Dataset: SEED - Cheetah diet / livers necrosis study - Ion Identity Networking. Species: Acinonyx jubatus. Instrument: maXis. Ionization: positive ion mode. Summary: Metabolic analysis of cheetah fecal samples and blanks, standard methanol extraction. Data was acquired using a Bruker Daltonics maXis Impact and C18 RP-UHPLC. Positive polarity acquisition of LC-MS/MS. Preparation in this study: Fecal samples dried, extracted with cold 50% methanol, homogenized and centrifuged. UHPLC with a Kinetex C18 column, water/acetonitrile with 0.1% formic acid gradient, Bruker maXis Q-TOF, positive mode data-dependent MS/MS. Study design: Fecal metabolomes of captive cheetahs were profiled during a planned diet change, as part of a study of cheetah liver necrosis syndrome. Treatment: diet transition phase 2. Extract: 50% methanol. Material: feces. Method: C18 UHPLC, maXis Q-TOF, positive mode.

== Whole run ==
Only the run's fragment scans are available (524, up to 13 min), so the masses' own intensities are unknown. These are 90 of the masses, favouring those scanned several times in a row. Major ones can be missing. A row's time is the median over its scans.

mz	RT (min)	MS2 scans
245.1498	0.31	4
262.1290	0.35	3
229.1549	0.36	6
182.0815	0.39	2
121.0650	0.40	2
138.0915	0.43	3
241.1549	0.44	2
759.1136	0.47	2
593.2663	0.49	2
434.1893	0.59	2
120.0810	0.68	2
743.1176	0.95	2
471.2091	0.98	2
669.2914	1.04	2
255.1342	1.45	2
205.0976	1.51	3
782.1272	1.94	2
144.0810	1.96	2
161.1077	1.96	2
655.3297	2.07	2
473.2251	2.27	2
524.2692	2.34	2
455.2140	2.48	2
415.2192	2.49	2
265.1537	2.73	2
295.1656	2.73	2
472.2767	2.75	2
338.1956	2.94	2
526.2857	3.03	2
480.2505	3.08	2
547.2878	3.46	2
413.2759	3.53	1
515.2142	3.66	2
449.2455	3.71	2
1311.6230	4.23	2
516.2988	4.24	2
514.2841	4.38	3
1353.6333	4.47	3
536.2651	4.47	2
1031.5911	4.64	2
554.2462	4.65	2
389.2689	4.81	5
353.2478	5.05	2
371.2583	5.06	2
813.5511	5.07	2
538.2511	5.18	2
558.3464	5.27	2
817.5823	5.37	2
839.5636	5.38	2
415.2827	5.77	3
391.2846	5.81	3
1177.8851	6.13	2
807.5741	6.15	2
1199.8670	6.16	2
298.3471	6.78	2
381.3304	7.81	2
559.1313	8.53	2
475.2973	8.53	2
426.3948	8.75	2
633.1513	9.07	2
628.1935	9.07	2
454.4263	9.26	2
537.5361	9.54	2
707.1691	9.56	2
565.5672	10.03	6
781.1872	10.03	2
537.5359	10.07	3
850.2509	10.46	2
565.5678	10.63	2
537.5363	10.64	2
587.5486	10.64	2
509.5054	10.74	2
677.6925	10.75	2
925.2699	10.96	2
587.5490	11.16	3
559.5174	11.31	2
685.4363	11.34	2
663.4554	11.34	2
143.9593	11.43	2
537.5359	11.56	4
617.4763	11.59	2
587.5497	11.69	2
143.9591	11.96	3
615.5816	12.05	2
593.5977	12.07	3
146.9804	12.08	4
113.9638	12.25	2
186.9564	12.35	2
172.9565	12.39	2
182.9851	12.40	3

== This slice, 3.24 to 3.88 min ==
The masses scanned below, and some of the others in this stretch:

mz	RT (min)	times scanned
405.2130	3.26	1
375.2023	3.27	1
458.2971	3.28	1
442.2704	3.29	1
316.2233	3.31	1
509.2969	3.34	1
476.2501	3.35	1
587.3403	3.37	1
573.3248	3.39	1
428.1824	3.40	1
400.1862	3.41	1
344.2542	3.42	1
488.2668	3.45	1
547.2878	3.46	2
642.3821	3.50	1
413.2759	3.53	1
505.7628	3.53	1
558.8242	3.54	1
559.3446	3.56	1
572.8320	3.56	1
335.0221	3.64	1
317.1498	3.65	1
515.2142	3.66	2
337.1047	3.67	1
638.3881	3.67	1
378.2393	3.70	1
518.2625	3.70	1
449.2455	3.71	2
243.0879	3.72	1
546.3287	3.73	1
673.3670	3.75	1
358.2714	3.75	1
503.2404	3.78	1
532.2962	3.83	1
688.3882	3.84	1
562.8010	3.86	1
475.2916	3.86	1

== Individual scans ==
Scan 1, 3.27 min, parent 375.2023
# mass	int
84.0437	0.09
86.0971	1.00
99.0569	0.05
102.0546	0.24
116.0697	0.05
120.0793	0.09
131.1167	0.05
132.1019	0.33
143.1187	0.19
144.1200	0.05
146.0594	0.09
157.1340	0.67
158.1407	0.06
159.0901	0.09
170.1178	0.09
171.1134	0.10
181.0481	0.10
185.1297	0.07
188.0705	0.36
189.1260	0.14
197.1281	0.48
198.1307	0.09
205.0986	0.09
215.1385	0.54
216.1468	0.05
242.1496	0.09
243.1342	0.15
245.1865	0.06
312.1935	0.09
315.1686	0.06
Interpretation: Small ions: 171.1134 C8H15N2O2+, 170.1178 C9H16NO2+, 158.1407 C6H16N5+, 157.1340 C8H17N2O+, 132.1019 C6H14NO2+, 102.0546 C4H8NO2+.

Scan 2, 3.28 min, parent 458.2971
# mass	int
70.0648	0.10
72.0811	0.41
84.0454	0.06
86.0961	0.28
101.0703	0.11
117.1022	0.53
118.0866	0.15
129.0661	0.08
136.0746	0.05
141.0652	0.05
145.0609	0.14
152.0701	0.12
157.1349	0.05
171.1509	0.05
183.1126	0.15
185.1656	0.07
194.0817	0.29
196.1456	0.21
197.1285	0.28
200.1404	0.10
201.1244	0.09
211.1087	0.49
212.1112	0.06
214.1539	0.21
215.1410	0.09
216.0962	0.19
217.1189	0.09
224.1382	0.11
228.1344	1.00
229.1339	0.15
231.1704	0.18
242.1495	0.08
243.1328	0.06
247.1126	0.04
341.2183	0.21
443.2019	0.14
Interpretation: Likely formula C21H39N5O6 ([M+H]+, ion C21H40N5O6+). (p = 0.97).
Assigned peaks: 70.0648: C4H8N+ | 72.0811: C4H10N+ | 84.0454: C4H6NO+ | 86.0961: C5H12N+ | 101.0703: C4H9N2O+ | 117.1022: C5H13N2O+ | 118.0866: C5H12NO2+ | 129.0661: C5H9N2O2+ | 141.0652: C6H9N2O2+ | 145.0609: C5H9N2O3+ | 152.0701: C8H10NO2+ | 183.1126: C9H15N2O2+ | 185.1656: C10H21N2O+ | 194.0817: C10H12NO3+ | 197.1285: C10H17N2O2+ | 200.1404: C9H18N3O2+ | 201.1244: C9H17N2O3+ | 211.1087: C10H15N2O3+ | 217.1189: C9H17N2O4+ | 228.1344: C10H18N3O3+ | 229.1339: C14H17N2O+ | 231.1704: C11H23N2O3+ | 242.1495: C11H20N3O3+ | 247.1126: C18H15O+ | 341.2183: C16H29N4O4+
Possible structures for C21H39N5O6 [M+H]+ (probability): CC(C)CC(NC(=O)C(CCC(N)=O)NC(=O)C(N)C(C)C)C(=O)NC(C(=O)O)C(C)C (in silico) 0.11 | CCC(C)C(NC(=O)C(CCC(N)=O)NC(=O)C(N)C(C)C)C(=O)NC(C(=O)O)C(C)C (in silico) 0.03 | something else 0.86

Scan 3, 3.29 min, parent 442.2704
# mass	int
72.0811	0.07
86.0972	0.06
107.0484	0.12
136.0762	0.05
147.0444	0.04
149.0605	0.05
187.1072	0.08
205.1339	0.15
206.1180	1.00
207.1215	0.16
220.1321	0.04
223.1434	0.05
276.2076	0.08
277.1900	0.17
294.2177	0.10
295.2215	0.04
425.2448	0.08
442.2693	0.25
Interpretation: Likely formula C25H35N3O4 ([M+H]+, ion C25H36N3O4+). (p = 0.85).
Assigned peaks: 72.0811: C4H10N+ | 86.0972: C5H12N+ | 107.0484: C7H7O+ | 136.0762: C8H10NO+ | 147.0444: C9H7O2+ | 149.0605: C9H9O2+ | 187.1072: C8H15N2O3+ | 205.1339: C12H17N2O+ | 206.1180: C12H16NO2+ | 223.1434: C12H19N2O2+ | 276.2076: C16H26N3O+ | 294.2177: C16H28N3O2+ | 425.2448: C25H33N2O4+ | 442.2693: precursor
Possible structures for C25H35N3O4 [M+H]+ (probability): NCCCCN(CCCNC(=O)CCc1ccc(O)cc1)C(=O)CCc1ccc(O)cc1 (in silico) 0.11 | O=C(CCc1ccc(O)cc1)NCCCCNCCCNC(=O)CCc1ccc(O)cc1 (in silico) 0.05 | something else 0.84

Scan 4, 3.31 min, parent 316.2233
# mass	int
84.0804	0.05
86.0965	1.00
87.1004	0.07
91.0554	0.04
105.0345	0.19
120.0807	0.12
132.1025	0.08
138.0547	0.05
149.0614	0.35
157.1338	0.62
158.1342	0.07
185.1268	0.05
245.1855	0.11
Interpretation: Likely formula C15H29N3O4 ([M+H]+, ion C15H30N3O4+). (p = 0.95).
Assigned peaks: 84.0804: C5H10N+ | 86.0965: C5H12N+ | 105.0345: C7H5O+ | 120.0807: C8H10N+ | 132.1025: C6H14NO2+ | 138.0547: C7H8NO2+ | 157.1338: C8H17N2O+ | 245.1855: C12H25N2O3+
Possible structures for C15H29N3O4 [M+H]+ (probability): Ala-Leu-Leu, CC(C)CC(NC(=O)C(CC(C)C)NC(=O)C(C)N)C(=O)O 0.12 | Ala-Leu-Ile, CCC(C)C(NC(=O)C(CC(C)C)NC(=O)C(C)N)C(=O)O 0.05 | Ala-Ile-Ile, CCC(C)C(NC(=O)C(NC(=O)C(C)N)C(C)CC)C(=O)O 0.04 | Ala-Ile-Leu, CCC(C)C(NC(=O)C(C)N)C(=O)NC(CC(C)C)C(=O)O 0.04 | something else 0.75

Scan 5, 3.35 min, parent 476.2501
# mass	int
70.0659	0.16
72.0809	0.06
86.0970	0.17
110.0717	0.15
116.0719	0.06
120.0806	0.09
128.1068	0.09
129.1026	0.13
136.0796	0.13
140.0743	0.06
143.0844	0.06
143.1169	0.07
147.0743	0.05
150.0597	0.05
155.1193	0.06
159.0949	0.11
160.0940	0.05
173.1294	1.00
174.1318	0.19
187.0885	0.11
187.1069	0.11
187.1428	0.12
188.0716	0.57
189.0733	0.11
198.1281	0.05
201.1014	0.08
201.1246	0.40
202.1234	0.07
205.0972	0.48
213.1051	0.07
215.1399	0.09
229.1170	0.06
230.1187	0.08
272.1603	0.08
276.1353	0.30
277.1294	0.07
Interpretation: Likely formula C23H33N5O6 ([M+H]+, ion C23H34N5O6+). (p = 0.96).
Assigned peaks: 70.0659: C4H8N+ | 72.0809: C4H10N+ | 86.0970: C5H12N+ | 110.0717: C5H8N3+ | 120.0806: C8H10N+ | 128.1068: C7H14NO+ | 129.1026: C6H13N2O+ | 173.1294: C8H17N2O2+ | 188.0716: C11H10NO2+ | 198.1281: C14H16N+ | 202.1234: C13H16NO+ | 205.0972: C11H13N2O2+ | 215.1399: C10H19N2O3+ | 230.1187: C14H16NO2+ | 272.1603: C12H22N3O4+ | 276.1353: C14H18N3O3+ | 277.1294: C13H17N4O3+
Possible structures for C23H33N5O6 [M+H]+ (probability): CC(C)CC(NC(=O)C(N)CO)C(=O)NC(C)C(=O)NC(Cc1c[nH]c2ccccc12)C(=O)O (in silico) 0.08 | CCC(C)C(NC(=O)C(N)CO)C(=O)NC(C)C(=O)NC(Cc1c[nH]c2ccccc12)C(=O)O (in silico) 0.03 | something else 0.89

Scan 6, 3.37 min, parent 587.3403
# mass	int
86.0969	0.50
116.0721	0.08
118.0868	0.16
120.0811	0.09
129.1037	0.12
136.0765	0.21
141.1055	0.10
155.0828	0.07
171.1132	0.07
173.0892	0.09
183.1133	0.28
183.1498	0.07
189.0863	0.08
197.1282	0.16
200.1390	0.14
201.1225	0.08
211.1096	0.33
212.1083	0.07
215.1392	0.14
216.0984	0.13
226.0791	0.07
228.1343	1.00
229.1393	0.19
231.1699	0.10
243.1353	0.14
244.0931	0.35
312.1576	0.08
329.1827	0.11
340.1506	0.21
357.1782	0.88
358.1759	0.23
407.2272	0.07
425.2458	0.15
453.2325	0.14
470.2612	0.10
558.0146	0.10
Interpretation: Likely formula C26H46N6O9 ([M+H]+, ion C26H47N6O9+). (p = 0.97).
Assigned peaks: 86.0969: C5H12N+ | 118.0868: C5H12NO2+ | 120.0811: C8H10N+ | 136.0765: C8H10NO+ | 171.1132: C8H15N2O2+ | 183.1133: C9H15N2O2+ | 183.1498: C10H19N2O+ | 189.0863: C7H13N2O4+ | 197.1282: C10H17N2O2+ | 200.1390: C9H18N3O2+ | 215.1392: C10H19N2O3+ | 216.0984: C8H14N3O4+ | 228.1343: C10H18N3O3+ | 231.1699: C11H23N2O3+ | 243.1353: C12H15N6+ | 244.0931: C9H14N3O5+ | 329.1827: C14H25N4O5+ | 340.1506: C15H22N3O6+ | 357.1782: C15H25N4O6+ | 407.2272: C19H35O9+ | 470.2612: C21H36N5O7+

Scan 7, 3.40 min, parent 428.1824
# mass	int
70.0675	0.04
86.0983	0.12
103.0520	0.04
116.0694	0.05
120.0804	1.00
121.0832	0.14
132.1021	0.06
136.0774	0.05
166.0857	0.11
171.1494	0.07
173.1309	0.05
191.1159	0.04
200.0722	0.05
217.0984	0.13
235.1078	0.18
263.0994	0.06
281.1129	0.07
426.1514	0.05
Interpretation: [M+H]+ of C22H25N3O6; a weak lead is Phe-Asp-Phe, NC(Cc1ccccc1)C(=O)NC(CC(=O)O)C(=O)NC(Cc1ccccc1)C(=O)O or something close to it. (p = 0.64).
Assigned peaks: 120.0804: C8H10N+ | 132.1021: C6H14NO2+ | 166.0857: C9H12NO2+ | 171.1494: C9H19N2O+ | 235.1078: C12H15N2O3+ | 281.1129: C13H17N2O5+

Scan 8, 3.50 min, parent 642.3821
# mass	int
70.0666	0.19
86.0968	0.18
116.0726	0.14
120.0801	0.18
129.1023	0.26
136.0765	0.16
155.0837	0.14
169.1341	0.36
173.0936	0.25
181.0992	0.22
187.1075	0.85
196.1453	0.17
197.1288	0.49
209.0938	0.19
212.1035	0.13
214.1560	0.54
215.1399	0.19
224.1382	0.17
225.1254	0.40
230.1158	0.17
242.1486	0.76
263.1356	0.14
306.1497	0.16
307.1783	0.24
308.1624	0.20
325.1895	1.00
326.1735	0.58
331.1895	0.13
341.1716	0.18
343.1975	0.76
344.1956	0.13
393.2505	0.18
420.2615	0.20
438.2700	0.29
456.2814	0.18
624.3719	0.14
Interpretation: Likely formula C29H51N7O9 ([M+H]+, ion C29H52N7O9+). (p = 0.91).
Assigned peaks: 86.0968: C5H12N+ | 120.0801: C8H10N+ | 129.1023: C6H13N2O+ | 136.0765: C8H10NO+ | 169.1341: C9H17N2O+ | 187.1075: C8H15N2O3+ | 196.1453: C10H18N3O+ | 197.1288: C10H17N2O2+ | 212.1035: C9H14N3O3+ | 214.1560: C10H20N3O2+ | 215.1399: C10H19N2O3+ | 224.1382: C9H16N6O+• | 225.1254: C14H15N3+• | 230.1158: C10H12N7+ | 242.1486: C9H18N6O2+• | 263.1356: C9H19N4O5+ | 306.1497: C20H20NO2+ | 307.1783: C17H25NO4+• | 308.1624: C16H18N7+ | 326.1735: C16H20N7O+ | 331.1895: C18H25N3O3+• | 393.2505: C20H33N4O4+ | 420.2615: C21H34N5O4+ | 438.2700: C20H40NO9+ | 456.2814: C21H38N5O6+ | 624.3719: C29H50N7O8+

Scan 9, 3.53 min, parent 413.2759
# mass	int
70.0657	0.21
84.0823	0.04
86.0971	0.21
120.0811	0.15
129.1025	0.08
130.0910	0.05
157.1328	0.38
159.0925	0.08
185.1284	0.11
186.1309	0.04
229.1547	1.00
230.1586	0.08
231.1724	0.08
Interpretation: Likely formula C20H36N4O5 ([M+H]+, ion C20H37N4O5+). (p = 0.97).
Assigned peaks: 70.0657: C4H8N+ | 86.0971: C5H12N+ | 120.0811: C8H10N+ | 129.1025: C6H13N2O+ | 157.1328: C8H17N2O+ | 159.0925: C10H11N2+ | 185.1284: C9H17N2O2+ | 229.1547: C11H21N2O3+

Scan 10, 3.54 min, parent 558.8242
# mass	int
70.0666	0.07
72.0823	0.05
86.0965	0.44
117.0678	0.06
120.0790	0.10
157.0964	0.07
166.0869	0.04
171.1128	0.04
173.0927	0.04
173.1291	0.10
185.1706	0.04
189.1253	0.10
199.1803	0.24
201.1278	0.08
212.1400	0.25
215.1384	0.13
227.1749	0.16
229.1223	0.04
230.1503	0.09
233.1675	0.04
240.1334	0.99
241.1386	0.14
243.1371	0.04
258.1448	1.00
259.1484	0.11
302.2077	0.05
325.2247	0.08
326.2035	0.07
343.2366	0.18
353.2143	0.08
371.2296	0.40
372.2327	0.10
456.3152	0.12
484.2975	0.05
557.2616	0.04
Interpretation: Small ions: 173.1291 C8H17N2O2+, 86.0965 C5H12N+.

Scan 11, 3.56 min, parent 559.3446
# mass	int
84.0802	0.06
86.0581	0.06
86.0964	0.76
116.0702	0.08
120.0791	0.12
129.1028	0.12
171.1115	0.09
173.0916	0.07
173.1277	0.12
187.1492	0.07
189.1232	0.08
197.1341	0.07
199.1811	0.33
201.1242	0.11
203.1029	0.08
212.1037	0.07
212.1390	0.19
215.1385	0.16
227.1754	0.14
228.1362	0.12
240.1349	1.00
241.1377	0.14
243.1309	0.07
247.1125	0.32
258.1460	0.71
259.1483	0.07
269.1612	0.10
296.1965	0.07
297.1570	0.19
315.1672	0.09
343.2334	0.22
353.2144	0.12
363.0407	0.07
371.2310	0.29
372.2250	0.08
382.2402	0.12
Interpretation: Likely formula C25H46N6O8 ([M+H]+, ion C25H47N6O8+). This scan alone may not settle the call. (p = 0.83).
Assigned peaks: 84.0802: C5H10N+ | 86.0964: C5H12N+ | 116.0702: C5H10NO2+ | 129.1028: C6H13N2O+ | 173.0916: C7H13N2O3+ | 187.1492: C14H19+ | 189.1232: C8H17N2O3+ | 199.1811: C11H23N2O+ | 201.1242: C9H17N2O3+ | 203.1029: C8H15N2O4+ | 212.1037: C9H14N3O3+ | 212.1390: C10H18N3O2+ | 215.1385: C10H19N2O3+ | 227.1754: C12H23N2O2+ | 240.1349: C11H18N3O3+ | 243.1309: C6H19N4O6+ | 247.1125: C18H15O+ | 258.1460: C11H20N3O4+ | 269.1612: C12H21N4O3+ | 296.1965: C15H26N3O3+ | 315.1672: C13H23N4O5+ | 343.2334: C16H31N4O4+ | 353.2144: C12H29N6O6+ | 371.2310: C19H33NO6+• | 372.2250: C16H30N5O5+

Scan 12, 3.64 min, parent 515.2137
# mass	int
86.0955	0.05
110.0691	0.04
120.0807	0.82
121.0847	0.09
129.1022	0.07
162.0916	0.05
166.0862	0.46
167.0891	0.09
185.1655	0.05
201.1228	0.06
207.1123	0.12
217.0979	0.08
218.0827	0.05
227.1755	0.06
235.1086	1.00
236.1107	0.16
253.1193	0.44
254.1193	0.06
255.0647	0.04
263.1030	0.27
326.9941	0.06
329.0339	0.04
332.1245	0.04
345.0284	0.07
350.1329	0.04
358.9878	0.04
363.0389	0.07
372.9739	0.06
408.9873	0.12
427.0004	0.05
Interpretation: Likely formula C25H30N4O8 ([M+H]+, ion C25H31N4O8+). (p = 0.97).
Assigned peaks: 120.0807: C8H10N+ | 129.1022: C6H13N2O+ | 162.0916: C10H12NO+ | 166.0862: C9H12NO2+ | 185.1655: C10H21N2O+ | 201.1228: C9H17N2O3+ | 207.1123: C11H15N2O2+ | 217.0979: C12H13N2O2+ | 227.1755: C12H23N2O2+ | 235.1086: C12H15N2O3+ | 253.1193: C12H17N2O4+ | 255.0647: C15H11O4+ | 263.1030: C13H15N2O4+ | 332.1245: C16H18N3O5+
Possible structures for C25H30N4O8 [M+H]+ (probability): NC(CC(=O)O)C(=O)NC(Cc1ccccc1)C(=O)NC(CO)C(=O)NC(Cc1ccccc1)C(=O)O (in silico) 0.17 | NC(Cc1ccccc1)C(=O)NC(CC(=O)O)C(=O)NC(CO)C(=O)NC(Cc1ccccc1)C(=O)O (in silico) 0.05 | something else 0.78

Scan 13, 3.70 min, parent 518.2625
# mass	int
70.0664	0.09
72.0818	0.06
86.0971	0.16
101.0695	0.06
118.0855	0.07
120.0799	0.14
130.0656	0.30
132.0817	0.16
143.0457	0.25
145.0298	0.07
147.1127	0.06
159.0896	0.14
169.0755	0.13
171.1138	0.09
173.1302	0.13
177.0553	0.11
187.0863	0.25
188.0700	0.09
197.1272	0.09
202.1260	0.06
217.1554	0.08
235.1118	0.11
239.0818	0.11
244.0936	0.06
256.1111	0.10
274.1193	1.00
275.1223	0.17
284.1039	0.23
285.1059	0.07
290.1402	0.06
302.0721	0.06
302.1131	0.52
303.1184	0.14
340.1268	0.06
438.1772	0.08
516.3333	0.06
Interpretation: Likely formula C25H35N5O7 ([M+H]+, ion C25H36N5O7+). (p = 0.95). Likely class: Polypeptides.
Assigned peaks: 72.0818: C4H10N+ | 86.0971: C5H12N+ | 118.0855: C5H12NO2+ | 130.0656: C9H8N+ | 132.0817: C9H10N+ | 143.0457: C5H7N2O3+ | 147.1127: C6H15N2O2+ | 169.0755: C11H9N2+ | 171.1138: C8H15N2O2+ | 177.0553: C10H9O3+ | 187.0863: C11H11N2O+ | 188.0700: C11H10NO2+ | 217.1554: C10H21N2O3+ | 235.1118: C17H15O+ | 239.0818: C14H11N2O2+ | 244.0936: C9H14N3O5+ | 274.1193: C14H16N3O3+ | 284.1039: C15H14N3O3+ | 302.1131: C15H16N3O4+ | 438.1772: C22H24N5O5+
Possible structures for C25H35N5O7 [M+H]+ (probability): CC(C)C(NC(=O)C(NC(=O)C(Cc1c[nH]c2ccccc12)NC(=O)C(N)CC(=O)O)C(C)C)C(=O)O (in silico) 0.16 | something else 0.84

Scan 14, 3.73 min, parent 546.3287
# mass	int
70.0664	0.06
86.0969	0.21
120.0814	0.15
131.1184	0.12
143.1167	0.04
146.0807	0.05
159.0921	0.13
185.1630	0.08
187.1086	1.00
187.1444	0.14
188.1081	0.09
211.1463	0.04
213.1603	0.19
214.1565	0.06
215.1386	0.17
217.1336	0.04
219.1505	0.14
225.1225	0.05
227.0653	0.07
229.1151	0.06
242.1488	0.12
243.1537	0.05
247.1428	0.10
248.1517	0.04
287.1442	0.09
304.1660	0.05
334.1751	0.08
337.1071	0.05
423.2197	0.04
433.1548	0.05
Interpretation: Best ion formula, uncertain: C28H44N5O6+. (p = 0.54).
Assigned peaks: 86.0969: C5H12N+ | 120.0814: C8H10N+ | 131.1184: C6H15N2O+ | 146.0807: C6H12NO3+ | 159.0921: C10H11N2+ | 187.1086: C8H15N2O3+ | 187.1444: C9H19N2O2+ | 188.1081: C12H14NO+ | 213.1603: C11H21N2O2+ | 215.1386: C10H19N2O3+ | 217.1336: C13H17N2O+ | 229.1151: C5H17N4O6+ | 247.1428: C12H17N5O+• | 248.1517: C12H18N5O+ | 287.1442: C21H19O+ | 304.1660: C16H22N3O3+

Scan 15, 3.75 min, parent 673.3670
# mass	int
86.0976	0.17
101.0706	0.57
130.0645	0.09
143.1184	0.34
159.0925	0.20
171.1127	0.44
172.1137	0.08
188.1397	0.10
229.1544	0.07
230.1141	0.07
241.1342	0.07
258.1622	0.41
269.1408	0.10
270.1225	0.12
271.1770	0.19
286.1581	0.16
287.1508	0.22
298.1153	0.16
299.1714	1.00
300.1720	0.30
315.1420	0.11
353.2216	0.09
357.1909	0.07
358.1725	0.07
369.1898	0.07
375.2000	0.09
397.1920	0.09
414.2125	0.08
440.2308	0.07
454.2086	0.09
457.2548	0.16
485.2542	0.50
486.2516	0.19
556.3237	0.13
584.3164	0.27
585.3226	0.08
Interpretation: Likely formula C32H48N8O8 ([M+H]+, ion C32H49N8O8+). (p = 0.94).
Assigned peaks: 101.0706: C4H9N2O+ | 130.0645: C9H8N+ | 143.1184: C7H15N2O+ | 159.0925: C10H11N2+ | 171.1127: C8H15N2O2+ | 188.1397: C8H18N3O2+ | 229.1544: C11H21N2O3+ | 230.1141: C9H16N3O4+ | 241.1342: C15H17N2O+ | 258.1622: C17H22O2+• | 269.1408: C15H17N4O+ | 270.1225: C13H14N6O+• | 271.1770: C12H23N4O3+ | 287.1508: C15H19N4O2+ | 298.1153: C11H16N5O5+ | 299.1714: C13H23N4O4+ | 315.1420: C11H19N6O5+ | 357.1909: C18H29O7+ | 358.1725: C14H24N5O6+ | 375.2000: C14H27N6O6+ | 414.2125: C20H32NO8+ | 454.2086: C23H28N5O5+ | 457.2548: C22H37N2O8+ | 556.3237: C28H42N7O5+
Possible structures for C32H48N8O8 [M+H]+ (probability): CC(C)CC(NC(=O)CN)C(=O)NC(CCC(N)=O)C(=O)NC(Cc1c[nH]c2ccccc12)C(=O)NC(C(=O)NC(C)C(=O)O)C(C)C (in silico) 0.10 | something else 0.90

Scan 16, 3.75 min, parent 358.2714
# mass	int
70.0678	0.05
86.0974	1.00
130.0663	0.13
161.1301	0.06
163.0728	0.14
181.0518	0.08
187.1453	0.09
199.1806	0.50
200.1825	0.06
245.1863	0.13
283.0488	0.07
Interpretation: Likely formula C18H35N3O4 ([M+H]+, ion C18H36N3O4+). This scan alone may not settle the call. (p = 0.80).
Assigned peaks: 86.0974: C5H12N+ | 130.0663: C9H8N+ | 187.1453: C9H19N2O2+ | 199.1806: C11H23N2O+ | 245.1863: C12H25N2O3+
Possible structures for C18H35N3O4 [M+H]+ (probability): Leu-leu-leu, CC(C)CC(N)C(=O)NC(CC(C)C)C(=O)NC(CC(C)C)C(=O)O 0.12 | something else 0.88

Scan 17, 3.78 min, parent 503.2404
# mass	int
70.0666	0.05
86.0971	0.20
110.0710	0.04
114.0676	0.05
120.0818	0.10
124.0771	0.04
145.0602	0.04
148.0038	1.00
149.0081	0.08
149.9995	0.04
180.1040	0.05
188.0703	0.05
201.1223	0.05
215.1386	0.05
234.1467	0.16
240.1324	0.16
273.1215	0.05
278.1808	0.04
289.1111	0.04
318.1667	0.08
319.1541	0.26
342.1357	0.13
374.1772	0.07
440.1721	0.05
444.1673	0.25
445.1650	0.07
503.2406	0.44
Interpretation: Likely formula C21H40N2O8S ([M+Na]+, ion C21H40N2NaO8S+). (p = 0.89).
Assigned peaks: 86.0971: C5H12N+ | 120.0818: C8H10N+ | 145.0602: C5H9N2O3+ | 149.9995: C5H5NNaOS+ | 188.0703: C11H10NO2+ | 215.1386: C10H19N2O3+ | 234.1467: C12H21NNaO2+ | 289.1111: C13H21O5S+ | 319.1541: C18H23O5+ | 342.1357: C14H25NNaO5S+ | 444.1673: C18H31NNaO8S+ | 503.2406: precursor
Possible structures for C21H40N2O8S [M+Na]+ (probability): C[N+](C)(C)CC(CC(=O)[O-])OC(=O)CCCCCCCCCCC(=O)NCCS(=O)(=O)O (in silico) 0.22 | something else 0.78

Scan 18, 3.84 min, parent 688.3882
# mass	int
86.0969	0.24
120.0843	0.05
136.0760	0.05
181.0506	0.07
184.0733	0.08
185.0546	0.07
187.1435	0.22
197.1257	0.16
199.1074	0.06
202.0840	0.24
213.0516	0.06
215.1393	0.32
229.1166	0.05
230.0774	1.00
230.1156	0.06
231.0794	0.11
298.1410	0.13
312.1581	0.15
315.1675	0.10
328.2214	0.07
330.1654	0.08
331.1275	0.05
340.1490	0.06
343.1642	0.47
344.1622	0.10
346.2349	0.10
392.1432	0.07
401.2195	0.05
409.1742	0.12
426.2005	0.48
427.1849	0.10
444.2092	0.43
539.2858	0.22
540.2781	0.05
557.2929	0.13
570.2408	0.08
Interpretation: Likely formula C30H53N7O11 ([M+H]+, ion C30H54N7O11+). (p = 0.95).
Assigned peaks: 86.0969: C5H12N+ | 136.0760: C8H10NO+ | 187.1435: C9H19N2O2+ | 199.1074: C9H15N2O3+ | 202.0840: C8H8N7+ | 215.1393: C10H19N2O3+ | 230.0774: C8H12N3O5+ | 230.1156: C10H12N7+ | 315.1675: C13H23N4O5+ | 330.1654: C14H24N3O6+ | 343.1642: C17H21N5O3+• | 344.1622: C19H18N7+ | 409.1742: C20H27NO8+• | 426.2005: C20H30N2O8+• | 427.1849: C20H29NO9+• | 444.2092: C18H30N5O8+ | 540.2781: C23H38N7O8+ | 557.2929: C24H41N6O9+

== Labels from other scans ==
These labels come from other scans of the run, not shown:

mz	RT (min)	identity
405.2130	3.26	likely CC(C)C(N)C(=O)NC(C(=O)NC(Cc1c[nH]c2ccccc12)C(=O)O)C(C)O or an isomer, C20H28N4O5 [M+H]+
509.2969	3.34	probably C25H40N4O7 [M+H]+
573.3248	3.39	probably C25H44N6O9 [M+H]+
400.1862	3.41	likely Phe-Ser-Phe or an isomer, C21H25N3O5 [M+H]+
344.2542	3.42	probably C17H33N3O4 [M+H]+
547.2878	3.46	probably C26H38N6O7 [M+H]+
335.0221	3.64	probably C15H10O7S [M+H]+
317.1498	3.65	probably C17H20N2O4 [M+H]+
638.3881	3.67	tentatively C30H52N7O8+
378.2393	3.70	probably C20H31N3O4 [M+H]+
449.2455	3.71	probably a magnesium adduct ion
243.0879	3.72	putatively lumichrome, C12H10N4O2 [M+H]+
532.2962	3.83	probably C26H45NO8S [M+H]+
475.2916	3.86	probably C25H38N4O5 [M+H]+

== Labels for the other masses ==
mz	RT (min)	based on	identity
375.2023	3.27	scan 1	unassigned
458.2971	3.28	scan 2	probably C21H39N5O6 [M+H]+
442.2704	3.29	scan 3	probably C25H35N3O4 [M+H]+
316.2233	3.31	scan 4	probably C15H29N3O4 [M+H]+
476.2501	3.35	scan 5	probably C23H33N5O6 [M+H]+
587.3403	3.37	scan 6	probably C26H46N6O9 [M+H]+
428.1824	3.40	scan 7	tentatively Phe-Asp-Phe or an isomer, C22H25N3O6 [M+H]+
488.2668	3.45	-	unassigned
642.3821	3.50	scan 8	probably C29H51N7O9 [M+H]+
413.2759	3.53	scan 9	probably C20H36N4O5 [M+H]+
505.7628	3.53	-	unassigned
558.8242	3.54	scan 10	unassigned
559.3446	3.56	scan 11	probably C25H46N6O8 [M+H]+
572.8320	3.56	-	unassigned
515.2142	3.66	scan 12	probably C25H30N4O8 [M+H]+
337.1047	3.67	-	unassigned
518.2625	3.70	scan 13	probably C25H35N5O7 [M+H]+
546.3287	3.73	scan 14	tentatively C28H44N5O6+
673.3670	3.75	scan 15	probably C32H48N8O8 [M+H]+
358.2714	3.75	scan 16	probably C18H35N3O4 [M+H]+
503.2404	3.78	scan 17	probably C21H40N2O8S [M+Na]+
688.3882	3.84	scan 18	probably C30H53N7O11 [M+H]+
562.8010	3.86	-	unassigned